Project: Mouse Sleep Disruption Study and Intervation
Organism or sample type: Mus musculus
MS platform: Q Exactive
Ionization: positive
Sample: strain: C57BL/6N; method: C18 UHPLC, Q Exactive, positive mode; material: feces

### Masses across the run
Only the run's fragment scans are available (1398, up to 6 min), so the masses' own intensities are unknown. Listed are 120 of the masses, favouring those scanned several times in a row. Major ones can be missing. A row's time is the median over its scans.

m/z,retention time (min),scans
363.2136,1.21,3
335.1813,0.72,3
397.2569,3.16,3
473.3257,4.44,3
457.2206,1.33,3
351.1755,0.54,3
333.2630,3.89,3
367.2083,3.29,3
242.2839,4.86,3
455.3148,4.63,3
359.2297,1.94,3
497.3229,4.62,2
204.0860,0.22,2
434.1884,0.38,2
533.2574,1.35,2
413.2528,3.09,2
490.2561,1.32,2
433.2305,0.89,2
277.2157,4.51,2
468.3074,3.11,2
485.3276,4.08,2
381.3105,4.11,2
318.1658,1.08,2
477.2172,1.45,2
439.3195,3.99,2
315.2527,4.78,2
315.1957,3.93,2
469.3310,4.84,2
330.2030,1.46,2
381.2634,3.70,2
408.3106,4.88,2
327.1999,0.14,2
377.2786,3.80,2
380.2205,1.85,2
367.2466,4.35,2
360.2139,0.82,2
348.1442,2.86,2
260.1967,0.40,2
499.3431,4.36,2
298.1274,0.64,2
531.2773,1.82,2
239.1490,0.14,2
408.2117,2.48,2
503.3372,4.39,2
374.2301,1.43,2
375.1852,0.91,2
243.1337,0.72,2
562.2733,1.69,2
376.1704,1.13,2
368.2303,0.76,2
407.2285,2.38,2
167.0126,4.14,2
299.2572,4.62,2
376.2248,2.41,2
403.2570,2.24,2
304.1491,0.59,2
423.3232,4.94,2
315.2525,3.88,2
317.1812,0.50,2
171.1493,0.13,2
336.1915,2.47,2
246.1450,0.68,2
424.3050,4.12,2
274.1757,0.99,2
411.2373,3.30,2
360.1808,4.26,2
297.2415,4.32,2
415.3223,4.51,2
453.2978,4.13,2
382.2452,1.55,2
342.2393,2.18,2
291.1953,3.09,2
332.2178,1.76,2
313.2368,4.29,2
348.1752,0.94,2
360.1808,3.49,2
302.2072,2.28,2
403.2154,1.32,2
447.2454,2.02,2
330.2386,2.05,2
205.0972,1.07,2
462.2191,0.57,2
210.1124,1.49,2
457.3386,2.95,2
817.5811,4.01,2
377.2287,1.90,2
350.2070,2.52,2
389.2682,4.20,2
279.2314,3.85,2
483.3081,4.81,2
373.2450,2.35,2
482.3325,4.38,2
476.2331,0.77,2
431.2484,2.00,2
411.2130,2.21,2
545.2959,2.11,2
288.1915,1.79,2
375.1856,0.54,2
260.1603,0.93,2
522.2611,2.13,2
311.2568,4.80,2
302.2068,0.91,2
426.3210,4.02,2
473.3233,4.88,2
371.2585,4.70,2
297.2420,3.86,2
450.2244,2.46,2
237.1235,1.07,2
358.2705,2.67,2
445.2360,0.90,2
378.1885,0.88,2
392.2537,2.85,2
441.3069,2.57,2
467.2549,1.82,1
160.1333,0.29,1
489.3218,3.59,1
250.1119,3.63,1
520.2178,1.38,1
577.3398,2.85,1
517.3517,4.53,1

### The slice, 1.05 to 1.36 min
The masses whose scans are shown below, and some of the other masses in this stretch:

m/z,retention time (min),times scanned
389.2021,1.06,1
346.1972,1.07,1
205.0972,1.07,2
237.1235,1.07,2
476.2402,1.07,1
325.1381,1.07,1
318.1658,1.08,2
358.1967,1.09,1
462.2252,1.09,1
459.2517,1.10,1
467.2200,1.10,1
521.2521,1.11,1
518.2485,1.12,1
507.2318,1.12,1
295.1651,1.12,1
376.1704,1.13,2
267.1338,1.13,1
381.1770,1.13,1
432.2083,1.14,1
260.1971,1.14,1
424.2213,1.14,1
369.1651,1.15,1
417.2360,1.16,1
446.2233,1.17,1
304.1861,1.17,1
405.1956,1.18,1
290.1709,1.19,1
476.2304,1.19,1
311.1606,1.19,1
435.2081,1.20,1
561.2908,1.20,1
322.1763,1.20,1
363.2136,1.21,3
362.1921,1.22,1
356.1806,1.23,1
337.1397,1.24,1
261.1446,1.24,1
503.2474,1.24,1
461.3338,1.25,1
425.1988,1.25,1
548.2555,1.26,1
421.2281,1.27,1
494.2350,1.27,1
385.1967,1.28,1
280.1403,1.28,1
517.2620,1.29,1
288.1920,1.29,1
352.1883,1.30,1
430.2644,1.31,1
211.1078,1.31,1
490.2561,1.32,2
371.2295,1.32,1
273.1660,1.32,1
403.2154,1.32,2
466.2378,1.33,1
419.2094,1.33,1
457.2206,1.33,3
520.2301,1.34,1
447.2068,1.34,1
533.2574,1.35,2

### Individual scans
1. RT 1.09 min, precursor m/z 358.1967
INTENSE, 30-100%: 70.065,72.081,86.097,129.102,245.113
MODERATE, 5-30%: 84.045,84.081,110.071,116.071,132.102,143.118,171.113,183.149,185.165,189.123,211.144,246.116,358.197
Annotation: Ion C16H28N3O6+, likely [M+H]+ of C16H27N3O6; structure open. This scan alone may not settle the call. (p = 0.73).
Peak formulas, by exact mass: 358.197 = precursor; 245.113 = C10H17N2O5+; 211.144 = C11H19N2O2+; 189.123 = C8H17N2O3+; 185.165 = C10H21N2O+; 183.149 = C10H19N2O+; 171.113 = C8H15N2O2+; 143.118 = C7H15N2O+; 132.102 = C6H14NO2+; 116.071 = C5H10NO2+; 110.071 = C5H8N3+; 86.097 = C5H12N+; 84.081 = C5H10N+; 84.045 = C4H6NO+; 72.081 = C4H10N+; 70.065 = C4H8N+
Possible structures for C16H27N3O6 [M+H]+ (probability): Glu-Pro-Ile, CCC(C)C(NC(=O)C1CCCN1C(=O)C(N)CCC(=O)O)C(=O)O 11%; Glu-Pro-Leu, CC(C)CC(NC(=O)C1CCCN1C(=O)C(N)CCC(=O)O)C(=O)O 6%; Glu-Ile-Pro, CCC(C)C(NC(=O)C(N)CCC(=O)O)C(=O)N1CCCC1C(=O)O 4%; not listed 79%

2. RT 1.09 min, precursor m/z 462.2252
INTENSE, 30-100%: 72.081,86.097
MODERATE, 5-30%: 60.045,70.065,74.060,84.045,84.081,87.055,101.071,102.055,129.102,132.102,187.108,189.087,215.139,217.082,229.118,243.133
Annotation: By mass alone: 102.055 C4H8NO2+, 101.071 C4H9N2O+, 87.055 C3H7N2O+, 86.097 C5H12N+, 84.081 C5H10N+, 84.045 C4H6NO+, 74.060 C3H8NO+, 72.081 C4H10N+, 70.065 C4H8N+, 60.045 C2H6NO+.

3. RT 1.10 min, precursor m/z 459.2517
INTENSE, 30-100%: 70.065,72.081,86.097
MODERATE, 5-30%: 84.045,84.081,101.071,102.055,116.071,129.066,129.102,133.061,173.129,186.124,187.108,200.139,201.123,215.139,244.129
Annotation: By mass alone: 129.066 C5H9N2O2+, 116.071 C5H10NO2+, 102.055 C4H8NO2+, 101.071 C4H9N2O+, 86.097 C5H12N+, 84.081 C5H10N+, 84.045 C4H6NO+, 72.081 C4H10N+, 70.065 C4H8N+. Ranked ion formulas (unconfirmed): C22H39N2O6S+ 0.24.

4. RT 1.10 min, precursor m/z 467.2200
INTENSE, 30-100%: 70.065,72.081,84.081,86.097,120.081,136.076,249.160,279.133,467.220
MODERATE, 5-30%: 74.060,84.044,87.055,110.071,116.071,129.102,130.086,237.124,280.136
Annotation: By mass alone: 116.071 C5H10NO2+, 87.055 C3H7N2O+, 86.097 C5H12N+, 84.081 C5H10N+, 84.044 C4H6NO+, 74.060 C3H8NO+, 72.081 C4H10N+, 70.065 C4H8N+. Ranked ion formulas (unconfirmed): C23H35N2O6S+ 0.14.

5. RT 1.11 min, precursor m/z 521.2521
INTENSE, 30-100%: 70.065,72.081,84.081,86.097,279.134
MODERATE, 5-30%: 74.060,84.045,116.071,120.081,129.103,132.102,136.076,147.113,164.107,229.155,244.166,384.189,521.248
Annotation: By mass alone: 147.113 C6H15N2O2+, 136.076 C8H10NO+, 116.071 C5H10NO2+, 86.097 C5H12N+, 84.081 C5H10N+, 84.045 C4H6NO+, 74.060 C3H8NO+, 72.081 C4H10N+, 70.065 C4H8N+.

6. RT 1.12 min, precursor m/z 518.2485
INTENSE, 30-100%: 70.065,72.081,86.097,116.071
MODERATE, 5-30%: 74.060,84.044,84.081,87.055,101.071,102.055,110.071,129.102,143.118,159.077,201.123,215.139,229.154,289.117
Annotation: Ion C21H36N5O10+, likely [M+H]+ of C21H35N5O10; structure open. This scan alone may not settle the call. (p = 0.89).
Peak formulas, by exact mass: 289.117 = C12H19NO7+•; 229.154 = C11H21N2O3+; 215.139 = C10H19N2O3+; 201.123 = C9H17N2O3+; 159.077 = C6H11N2O3+; 143.118 = C7H15N2O+; 116.071 = C5H10NO2+; 110.071 = C5H8N3+; 102.055 = C4H8NO2+; 101.071 = C4H9N2O+; 87.055 = C3H7N2O+; 86.097 = C5H12N+; 84.081 = C5H10N+; 84.044 = C4H6NO+; 74.060 = C3H8NO+; 72.081 = C4H10N+; 70.065 = C4H8N+

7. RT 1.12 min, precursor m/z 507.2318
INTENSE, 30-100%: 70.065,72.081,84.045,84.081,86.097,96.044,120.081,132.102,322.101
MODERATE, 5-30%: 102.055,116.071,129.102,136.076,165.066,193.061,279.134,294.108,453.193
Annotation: By mass alone: 116.071 C5H10NO2+, 102.055 C4H8NO2+, 86.097 C5H12N+, 84.081 C5H10N+, 84.045 C4H6NO+, 72.081 C4H10N+, 70.065 C4H8N+.

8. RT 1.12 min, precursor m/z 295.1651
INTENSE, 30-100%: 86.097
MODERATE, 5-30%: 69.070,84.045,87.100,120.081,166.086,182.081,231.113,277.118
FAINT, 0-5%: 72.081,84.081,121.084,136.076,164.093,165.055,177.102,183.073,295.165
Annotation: Ion C15H23N2O4+, likely [M+H]+ of C15H22N2O4; structure open. (p = 0.99). Likely class: Carboxylic acids and derivatives.
Peak formulas, by exact mass: 295.165 = precursor; 231.113 = C13H15N2O2+; 182.081 = C9H12NO3+; 177.102 = C10H13N2O+; 166.086 = C9H12NO2+; 86.097 = C5H12N+; 84.045 = C4H6NO+; 69.070 = C5H9+
Possible structures for C15H22N2O4 [M+H]+ (probability): Ile-Tyr, CCC(C)C(N)C(=O)NC(Cc1ccc(O)cc1)C(=O)O 27%; H-Leu-Tyr-OH, CC(C)CC(N)C(=O)NC(Cc1ccc(O)cc1)C(=O)O 11%; not listed 62%

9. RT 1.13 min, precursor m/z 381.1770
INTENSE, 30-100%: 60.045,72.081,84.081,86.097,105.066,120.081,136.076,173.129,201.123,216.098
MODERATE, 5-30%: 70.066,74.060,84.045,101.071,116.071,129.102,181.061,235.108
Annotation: Ion C17H25N4O6+, likely [M+H]+ of C17H24N4O6; structure open. (p = 0.98). Likely class: Polypeptides.
Peak formulas, by exact mass: 235.108 = C12H15N2O3+; 216.098 = C8H14N3O4+; 201.123 = C9H17N2O3+; 181.061 = C8H9N2O3+; 173.129 = C8H17N2O2+; 136.076 = C8H10NO+; 116.071 = C5H10NO2+; 105.066 = C3H9N2O2+; 101.071 = C4H9N2O+; 86.097 = C5H12N+; 84.081 = C5H10N+; 84.045 = C4H6NO+; 74.060 = C3H8NO+; 72.081 = C4H10N+; 70.066 = C4H8N+; 60.045 = C2H6NO+
Possible structures for C17H24N4O6 [M+H]+ (probability): Ser-Gln-Phe, NC(=O)CCC(NC(=O)C(N)CO)C(=O)NC(Cc1ccccc1)C(=O)O 45%; not listed 55%

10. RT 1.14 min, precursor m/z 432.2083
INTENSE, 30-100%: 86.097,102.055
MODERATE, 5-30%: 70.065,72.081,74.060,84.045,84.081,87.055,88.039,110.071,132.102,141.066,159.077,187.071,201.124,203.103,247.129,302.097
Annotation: By mass alone: 159.077 C6H11N2O3+, 141.066 C6H9N2O2+, 102.055 C4H8NO2+, 88.039 C3H6NO2+, 87.055 C3H7N2O+, 86.097 C5H12N+, 84.081 C5H10N+, 84.045 C4H6NO+, 74.060 C3H8NO+, 72.081 C4H10N+, 70.065 C4H8N+. Ranked ion formulas (unconfirmed): C17H30N5O8+ 0.11.

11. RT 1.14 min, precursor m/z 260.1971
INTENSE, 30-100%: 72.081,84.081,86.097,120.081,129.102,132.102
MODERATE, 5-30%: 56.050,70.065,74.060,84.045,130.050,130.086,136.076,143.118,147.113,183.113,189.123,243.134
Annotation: Ion C12H26N3O3+, likely [M+H]+ of C12H25N3O3; structure open. (p = 0.91). Likely class: Carboxylic acids and derivatives.
Peak formulas, by exact mass: 189.123 = C8H17N2O3+; 183.113 = C9H15N2O2+; 147.113 = C6H15N2O2+; 143.118 = C7H15N2O+; 136.076 = C8H10NO+; 132.102 = C6H14NO2+; 130.086 = C6H12NO2+; 130.050 = C5H8NO3+; 86.097 = C5H12N+; 84.081 = C5H10N+; 84.045 = C4H6NO+; 74.060 = C3H8NO+; 72.081 = C4H10N+; 70.065 = C4H8N+; 56.050 = C3H6N+

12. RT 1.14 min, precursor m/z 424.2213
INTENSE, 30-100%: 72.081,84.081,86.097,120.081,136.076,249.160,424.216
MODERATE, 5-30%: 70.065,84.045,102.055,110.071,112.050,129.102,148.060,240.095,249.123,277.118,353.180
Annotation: By mass alone: 112.050 C4H6N3O+, 110.071 C5H8N3+, 102.055 C4H8NO2+, 86.097 C5H12N+, 84.081 C5H10N+, 84.045 C4H6NO+, 72.081 C4H10N+, 70.065 C4H8N+.

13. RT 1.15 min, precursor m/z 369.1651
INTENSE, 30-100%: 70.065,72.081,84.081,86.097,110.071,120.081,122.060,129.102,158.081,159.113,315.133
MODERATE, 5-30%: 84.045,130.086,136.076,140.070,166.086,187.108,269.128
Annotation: Precursor loses 3 H2O to 315.133, C8H13NO5 to 166.086. Ranked ion formulas (unconfirmed): C17H25N2O7+ 0.73; C11H26N6O6P+ 0.14. The first would be C17H24N2O7 as [M+H]+. If C17H25N2O7+: fragments: 315.133 C17H19N2O4+, 269.128 C16H17N2O2+, 187.108 C8H15N2O3+, 166.086 C9H12NO2+, 159.113 C7H15N2O2+, 158.081 C7H12NO3+, 136.076 C8H10NO+, 130.086 C6H12NO2+, 122.060 C7H8NO+, 86.097 C5H12N+, 84.081 C5H10N+, 84.045 C4H6NO+, 72.081 C4H10N+, 70.065 C4H8N+.

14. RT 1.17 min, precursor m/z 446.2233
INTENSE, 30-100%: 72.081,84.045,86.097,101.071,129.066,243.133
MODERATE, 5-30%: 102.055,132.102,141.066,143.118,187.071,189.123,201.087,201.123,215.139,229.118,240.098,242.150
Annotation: By mass alone: 141.066 C6H9N2O2+, 129.066 C5H9N2O2+, 102.055 C4H8NO2+, 101.071 C4H9N2O+, 86.097 C5H12N+, 84.045 C4H6NO+, 72.081 C4H10N+.

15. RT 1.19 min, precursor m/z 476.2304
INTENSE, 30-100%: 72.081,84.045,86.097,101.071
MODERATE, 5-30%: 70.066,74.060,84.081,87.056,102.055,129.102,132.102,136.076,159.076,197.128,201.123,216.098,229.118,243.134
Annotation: Tentative composition C25H34NO8+. This spectrum alone may not be enough to confirm it. (p = 0.57).
Peak formulas, by exact mass: 136.076 = C8H10NO+; 132.102 = C6H14NO2+; 102.055 = C4H8NO2+; 86.097 = C5H12N+; 84.081 = C5H10N+; 84.045 = C4H6NO+; 74.060 = C3H8NO+; 72.081 = C4H10N+; 70.066 = C4H8N+

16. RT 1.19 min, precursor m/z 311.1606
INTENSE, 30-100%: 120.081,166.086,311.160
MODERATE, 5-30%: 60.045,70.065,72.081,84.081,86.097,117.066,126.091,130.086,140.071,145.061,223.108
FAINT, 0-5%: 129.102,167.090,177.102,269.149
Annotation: Ion C15H23N2O5+, likely [M+H]+ of C15H22N2O5; structure open. (p = 0.74).
Peak formulas, by exact mass: 311.160 = precursor; 269.149 = C13H21N2O4+; 223.108 = C11H15N2O3+; 177.102 = C10H13N2O+; 166.086 = C9H12NO2+; 145.061 = C5H9N2O3+; 140.071 = C7H10NO2+; 130.086 = C6H12NO2+; 126.091 = C7H12NO+; 117.066 = C4H9N2O2+; 86.097 = C5H12N+; 84.081 = C5H10N+; 72.081 = C4H10N+; 70.065 = C4H8N+; 60.045 = C2H6NO+

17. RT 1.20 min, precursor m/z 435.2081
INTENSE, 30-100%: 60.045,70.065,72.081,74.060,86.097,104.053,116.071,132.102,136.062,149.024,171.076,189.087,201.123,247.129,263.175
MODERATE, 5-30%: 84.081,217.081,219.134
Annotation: Ion C17H31N4O9+, likely [M+H]+ of C17H30N4O9; structure open. This scan alone may not settle the call. (p = 0.78).
Peak formulas, by exact mass: 263.175 = C15H23N2O2+; 247.129 = C10H19N2O5+; 219.134 = C9H19N2O4+; 217.081 = C8H13N2O5+; 201.123 = C9H17N2O3+; 189.087 = C7H13N2O4+; 171.076 = C7H11N2O3+; 149.024 = C8H5O3+; 132.102 = C6H14NO2+; 116.071 = C5H10NO2+; 86.097 = C5H12N+; 84.081 = C5H10N+; 74.060 = C3H8NO+; 72.081 = C4H10N+; 70.065 = C4H8N+; 60.045 = C2H6NO+

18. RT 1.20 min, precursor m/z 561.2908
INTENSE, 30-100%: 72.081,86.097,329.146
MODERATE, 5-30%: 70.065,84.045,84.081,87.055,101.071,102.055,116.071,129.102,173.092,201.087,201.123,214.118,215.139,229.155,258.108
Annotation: Tentatively Val-Tyr, CC(C)C(N)C(=O)NC(Cc1ccc(O)cc1)C(=O)O or a related isomer (C14H20N2O4, [2M+H]+). Another ion of the same compound would help confirm this. (p = 0.51).
Peak formulas, by exact mass: 329.146 = C13H21N4O6+; 258.108 = C10H16N3O5+; 229.155 = C11H21N2O3+; 215.139 = C10H19N2O3+; 214.118 = C9H16N3O3+; 201.123 = C9H17N2O3+; 201.087 = C8H13N2O4+; 173.092 = C7H13N2O3+; 116.071 = C5H10NO2+; 102.055 = C4H8NO2+; 101.071 = C4H9N2O+; 87.055 = C3H7N2O+; 86.097 = C5H12N+; 84.081 = C5H10N+; 84.045 = C4H6NO+; 72.081 = C4H10N+; 70.065 = C4H8N+

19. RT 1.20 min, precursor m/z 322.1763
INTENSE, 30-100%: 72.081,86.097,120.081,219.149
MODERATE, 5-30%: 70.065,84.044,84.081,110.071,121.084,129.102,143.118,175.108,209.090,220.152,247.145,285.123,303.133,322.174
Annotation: Tentative composition C16H24N3O4+. (p = 0.72).
Peak formulas, by exact mass: 322.174 = precursor; 247.145 = C14H19N2O2+; 219.149 = C13H19N2O+; 175.108 = C7H15N2O3+; 143.118 = C7H15N2O+; 110.071 = C5H8N3+; 86.097 = C5H12N+; 84.081 = C5H10N+; 84.044 = C4H6NO+; 72.081 = C4H10N+; 70.065 = C4H8N+
Possible structures for C16H23N3O4 [M+H]+ (probability): Phe-Val-Gly, CC(C)C(NC(=O)C(N)Cc1ccccc1)C(=O)NCC(=O)O 15%; not listed 85%

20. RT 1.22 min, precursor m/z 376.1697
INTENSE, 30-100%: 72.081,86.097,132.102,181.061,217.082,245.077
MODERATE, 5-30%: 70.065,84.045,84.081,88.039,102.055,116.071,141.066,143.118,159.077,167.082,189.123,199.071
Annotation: Ion C15H26N3O8+, likely [M+H]+ of C15H25N3O8; structure open. (p = 0.92).
Peak formulas, by exact mass: 245.077 = C9H13N2O6+; 217.082 = C8H13N2O5+; 199.071 = C8H11N2O4+; 189.123 = C8H17N2O3+; 181.061 = C8H9N2O3+; 167.082 = C8H11N2O2+; 159.077 = C6H11N2O3+; 143.118 = C7H15N2O+; 141.066 = C6H9N2O2+; 132.102 = C6H14NO2+; 116.071 = C5H10NO2+; 102.055 = C4H8NO2+; 88.039 = C3H6NO2+; 86.097 = C5H12N+; 84.081 = C5H10N+; 84.045 = C4H6NO+; 72.081 = C4H10N+; 70.065 = C4H8N+

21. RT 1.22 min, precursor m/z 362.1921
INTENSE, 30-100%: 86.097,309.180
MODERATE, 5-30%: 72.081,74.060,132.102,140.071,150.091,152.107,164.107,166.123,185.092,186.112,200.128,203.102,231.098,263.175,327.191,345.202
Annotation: Ion C15H28N3O7+, likely [M+H]+ of C15H27N3O7; structure open. (p = 0.92).
Peak formulas, by exact mass: 231.098 = C9H15N2O5+; 203.102 = C8H15N2O4+; 200.128 = C10H18NO3+; 186.112 = C9H16NO3+; 185.092 = C8H13N2O3+; 166.123 = C10H16NO+; 164.107 = C10H14NO+; 152.107 = C9H14NO+; 150.091 = C9H12NO+; 140.071 = C7H10NO2+; 132.102 = C6H14NO2+; 86.097 = C5H12N+; 74.060 = C3H8NO+; 72.081 = C4H10N+
Possible structures for C15H27N3O7 [M+H]+ (probability): Thr-Glu-Leu, CC(C)CC(NC(=O)C(CCC(=O)O)NC(=O)C(N)C(C)O)C(=O)O 6%; Thr-Glu-Ile, CCC(C)C(NC(=O)C(CCC(=O)O)NC(=O)C(N)C(C)O)C(=O)O 5%; not listed 89%

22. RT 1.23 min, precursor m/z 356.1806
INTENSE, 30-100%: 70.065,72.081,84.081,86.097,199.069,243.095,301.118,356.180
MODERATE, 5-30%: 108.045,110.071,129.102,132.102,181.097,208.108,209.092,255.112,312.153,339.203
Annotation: Ion C14H27N3NaO6+, likely [M+Na]+ of C14H27N3O6; structure open. (p = 0.92).
Peak formulas, by exact mass: 356.180 = precursor; 312.153 = C12H23N3NaO5+; 243.095 = C8H16N2NaO5+; 208.108 = C12H16O3+•; 199.069 = C6H12N2NaO4+; 181.097 = C9H13N2O2+; 132.102 = C6H14NO2+; 110.071 = C5H8N3+; 108.045 = C6H6NO+; 86.097 = C5H12N+; 84.081 = C5H10N+; 72.081 = C4H10N+; 70.065 = C4H8N+

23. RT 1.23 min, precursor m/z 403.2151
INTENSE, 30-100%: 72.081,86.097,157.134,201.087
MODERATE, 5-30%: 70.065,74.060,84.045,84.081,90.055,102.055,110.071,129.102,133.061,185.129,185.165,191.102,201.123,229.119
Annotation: By mass alone: 157.134 C8H17N2O+, 110.071 C5H8N3+, 102.055 C4H8NO2+, 90.055 C3H8NO2+, 86.097 C5H12N+, 84.081 C5H10N+, 84.045 C4H6NO+, 74.060 C3H8NO+, 72.081 C4H10N+, 70.065 C4H8N+.

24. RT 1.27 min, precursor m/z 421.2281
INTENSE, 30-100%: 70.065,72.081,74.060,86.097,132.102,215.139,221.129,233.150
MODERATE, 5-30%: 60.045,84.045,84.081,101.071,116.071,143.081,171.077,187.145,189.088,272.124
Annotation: Ion C17H33N4O8+, likely [M+H]+ of C17H32N4O8; structure open. (p = 0.96).
Peak formulas, by exact mass: 272.124 = C11H18N3O5+; 233.150 = C10H21N2O4+; 221.129 = C12H17N2O2+; 215.139 = C10H19N2O3+; 189.088 = C7H13N2O4+; 187.145 = C9H19N2O2+; 171.077 = C7H11N2O3+; 143.081 = C6H11N2O2+; 132.102 = C6H14NO2+; 116.071 = C5H10NO2+; 101.071 = C4H9N2O+; 86.097 = C5H12N+; 84.081 = C5H10N+; 84.045 = C4H6NO+; 74.060 = C3H8NO+; 72.081 = C4H10N+; 70.065 = C4H8N+; 60.045 = C2H6NO+

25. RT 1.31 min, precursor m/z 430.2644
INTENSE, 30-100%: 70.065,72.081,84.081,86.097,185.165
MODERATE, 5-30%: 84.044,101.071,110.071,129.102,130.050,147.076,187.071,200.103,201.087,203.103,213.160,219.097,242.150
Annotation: Ion C19H36N5O6+, likely [M+H]+ of C19H35N5O6; structure open. (p = 0.92).
Peak formulas, by exact mass: 242.150 = C11H20N3O3+; 219.097 = C8H15N2O5+; 213.160 = C11H21N2O2+; 203.103 = C8H15N2O4+; 201.087 = C8H13N2O4+; 200.103 = C8H14N3O3+; 187.071 = C7H11N2O4+; 185.165 = C10H21N2O+; 147.076 = C5H11N2O3+; 130.050 = C5H8NO3+; 110.071 = C5H8N3+; 101.071 = C4H9N2O+; 86.097 = C5H12N+; 84.081 = C5H10N+; 84.044 = C4H6NO+; 72.081 = C4H10N+; 70.065 = C4H8N+

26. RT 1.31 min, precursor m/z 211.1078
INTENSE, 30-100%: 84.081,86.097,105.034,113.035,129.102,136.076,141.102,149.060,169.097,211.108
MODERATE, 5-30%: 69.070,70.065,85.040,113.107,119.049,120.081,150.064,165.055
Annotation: Ion C10H15N2O3+, likely [M+H]+ of C10H14N2O3; structure open. (p = 0.74).
Peak formulas, by exact mass: 211.108 = precursor; 169.097 = C8H13N2O2+; 165.055 = C9H9O3+; 149.060 = C9H9O2+; 141.102 = C7H13N2O+; 136.076 = C8H10NO+; 119.049 = C8H7O+; 113.107 = C6H13N2+; 113.035 = C4H5N2O2+; 105.034 = C7H5O+; 86.097 = C5H12N+; 85.040 = C3H5N2O+; 84.081 = C5H10N+; 70.065 = C4H8N+; 69.070 = C5H9+

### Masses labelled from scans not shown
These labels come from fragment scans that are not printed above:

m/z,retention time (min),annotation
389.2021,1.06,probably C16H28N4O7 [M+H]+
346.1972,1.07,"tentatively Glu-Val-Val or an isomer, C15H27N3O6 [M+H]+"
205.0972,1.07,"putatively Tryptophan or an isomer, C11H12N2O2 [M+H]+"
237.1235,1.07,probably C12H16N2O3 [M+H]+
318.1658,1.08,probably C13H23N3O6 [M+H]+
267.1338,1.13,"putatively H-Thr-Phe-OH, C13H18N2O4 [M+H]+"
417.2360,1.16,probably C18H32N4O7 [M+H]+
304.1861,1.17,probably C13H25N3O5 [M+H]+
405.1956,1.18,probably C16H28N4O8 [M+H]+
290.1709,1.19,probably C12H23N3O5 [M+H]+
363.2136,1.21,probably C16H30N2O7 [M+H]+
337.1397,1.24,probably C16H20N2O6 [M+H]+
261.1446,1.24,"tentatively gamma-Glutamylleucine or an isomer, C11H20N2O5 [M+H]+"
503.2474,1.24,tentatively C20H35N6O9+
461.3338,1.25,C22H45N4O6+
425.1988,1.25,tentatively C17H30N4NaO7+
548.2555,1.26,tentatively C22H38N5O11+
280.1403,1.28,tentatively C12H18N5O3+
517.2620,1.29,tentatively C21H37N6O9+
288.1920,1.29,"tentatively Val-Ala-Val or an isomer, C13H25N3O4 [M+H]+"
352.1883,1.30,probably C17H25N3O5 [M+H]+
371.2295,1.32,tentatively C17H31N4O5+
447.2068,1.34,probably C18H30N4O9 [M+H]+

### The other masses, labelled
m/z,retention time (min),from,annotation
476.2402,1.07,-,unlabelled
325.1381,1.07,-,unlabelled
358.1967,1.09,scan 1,probably C16H27N3O6 [M+H]+
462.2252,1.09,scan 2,unlabelled
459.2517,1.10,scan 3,unlabelled
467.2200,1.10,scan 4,unlabelled
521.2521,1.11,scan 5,unlabelled
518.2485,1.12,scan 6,probably C21H35N5O10 [M+H]+
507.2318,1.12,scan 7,unlabelled
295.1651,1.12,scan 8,probably C15H22N2O4 [M+H]+
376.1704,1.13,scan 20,probably C15H25N3O8 [M+H]+
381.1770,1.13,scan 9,probably C17H24N4O6 [M+H]+
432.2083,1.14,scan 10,unlabelled
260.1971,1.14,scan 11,probably C12H25N3O3 [M+H]+
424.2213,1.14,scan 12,unlabelled
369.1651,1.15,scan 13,unlabelled
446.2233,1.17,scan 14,unlabelled
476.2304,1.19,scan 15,tentatively C25H34NO8+
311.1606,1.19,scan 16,probably C15H22N2O5 [M+H]+
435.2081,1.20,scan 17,probably C17H30N4O9 [M+H]+
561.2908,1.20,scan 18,"tentatively Val-Tyr or an isomer, C14H20N2O4 [2M+H]+"
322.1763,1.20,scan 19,tentatively C16H24N3O4+
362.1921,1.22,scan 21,probably C15H27N3O7 [M+H]+
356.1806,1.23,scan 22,probably C14H27N3O6 [M+Na]+
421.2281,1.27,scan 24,probably C17H32N4O8 [M+H]+
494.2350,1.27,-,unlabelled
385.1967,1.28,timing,probably [M+Na]+ of the molecule that gives 363.2136 (C16H30N2O7)
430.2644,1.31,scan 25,probably C19H35N5O6 [M+H]+
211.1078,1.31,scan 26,probably C10H14N2O3 [M+H]+
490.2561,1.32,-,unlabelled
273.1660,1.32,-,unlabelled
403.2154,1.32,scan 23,unlabelled
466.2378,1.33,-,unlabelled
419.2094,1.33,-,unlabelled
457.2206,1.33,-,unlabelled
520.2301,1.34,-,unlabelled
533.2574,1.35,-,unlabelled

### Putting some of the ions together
- At 1.21 min, 2 masses probably come from one molecule, C16H30N2O7: 363.2136 [M+H]+ and 385.1967 [M+Na]+.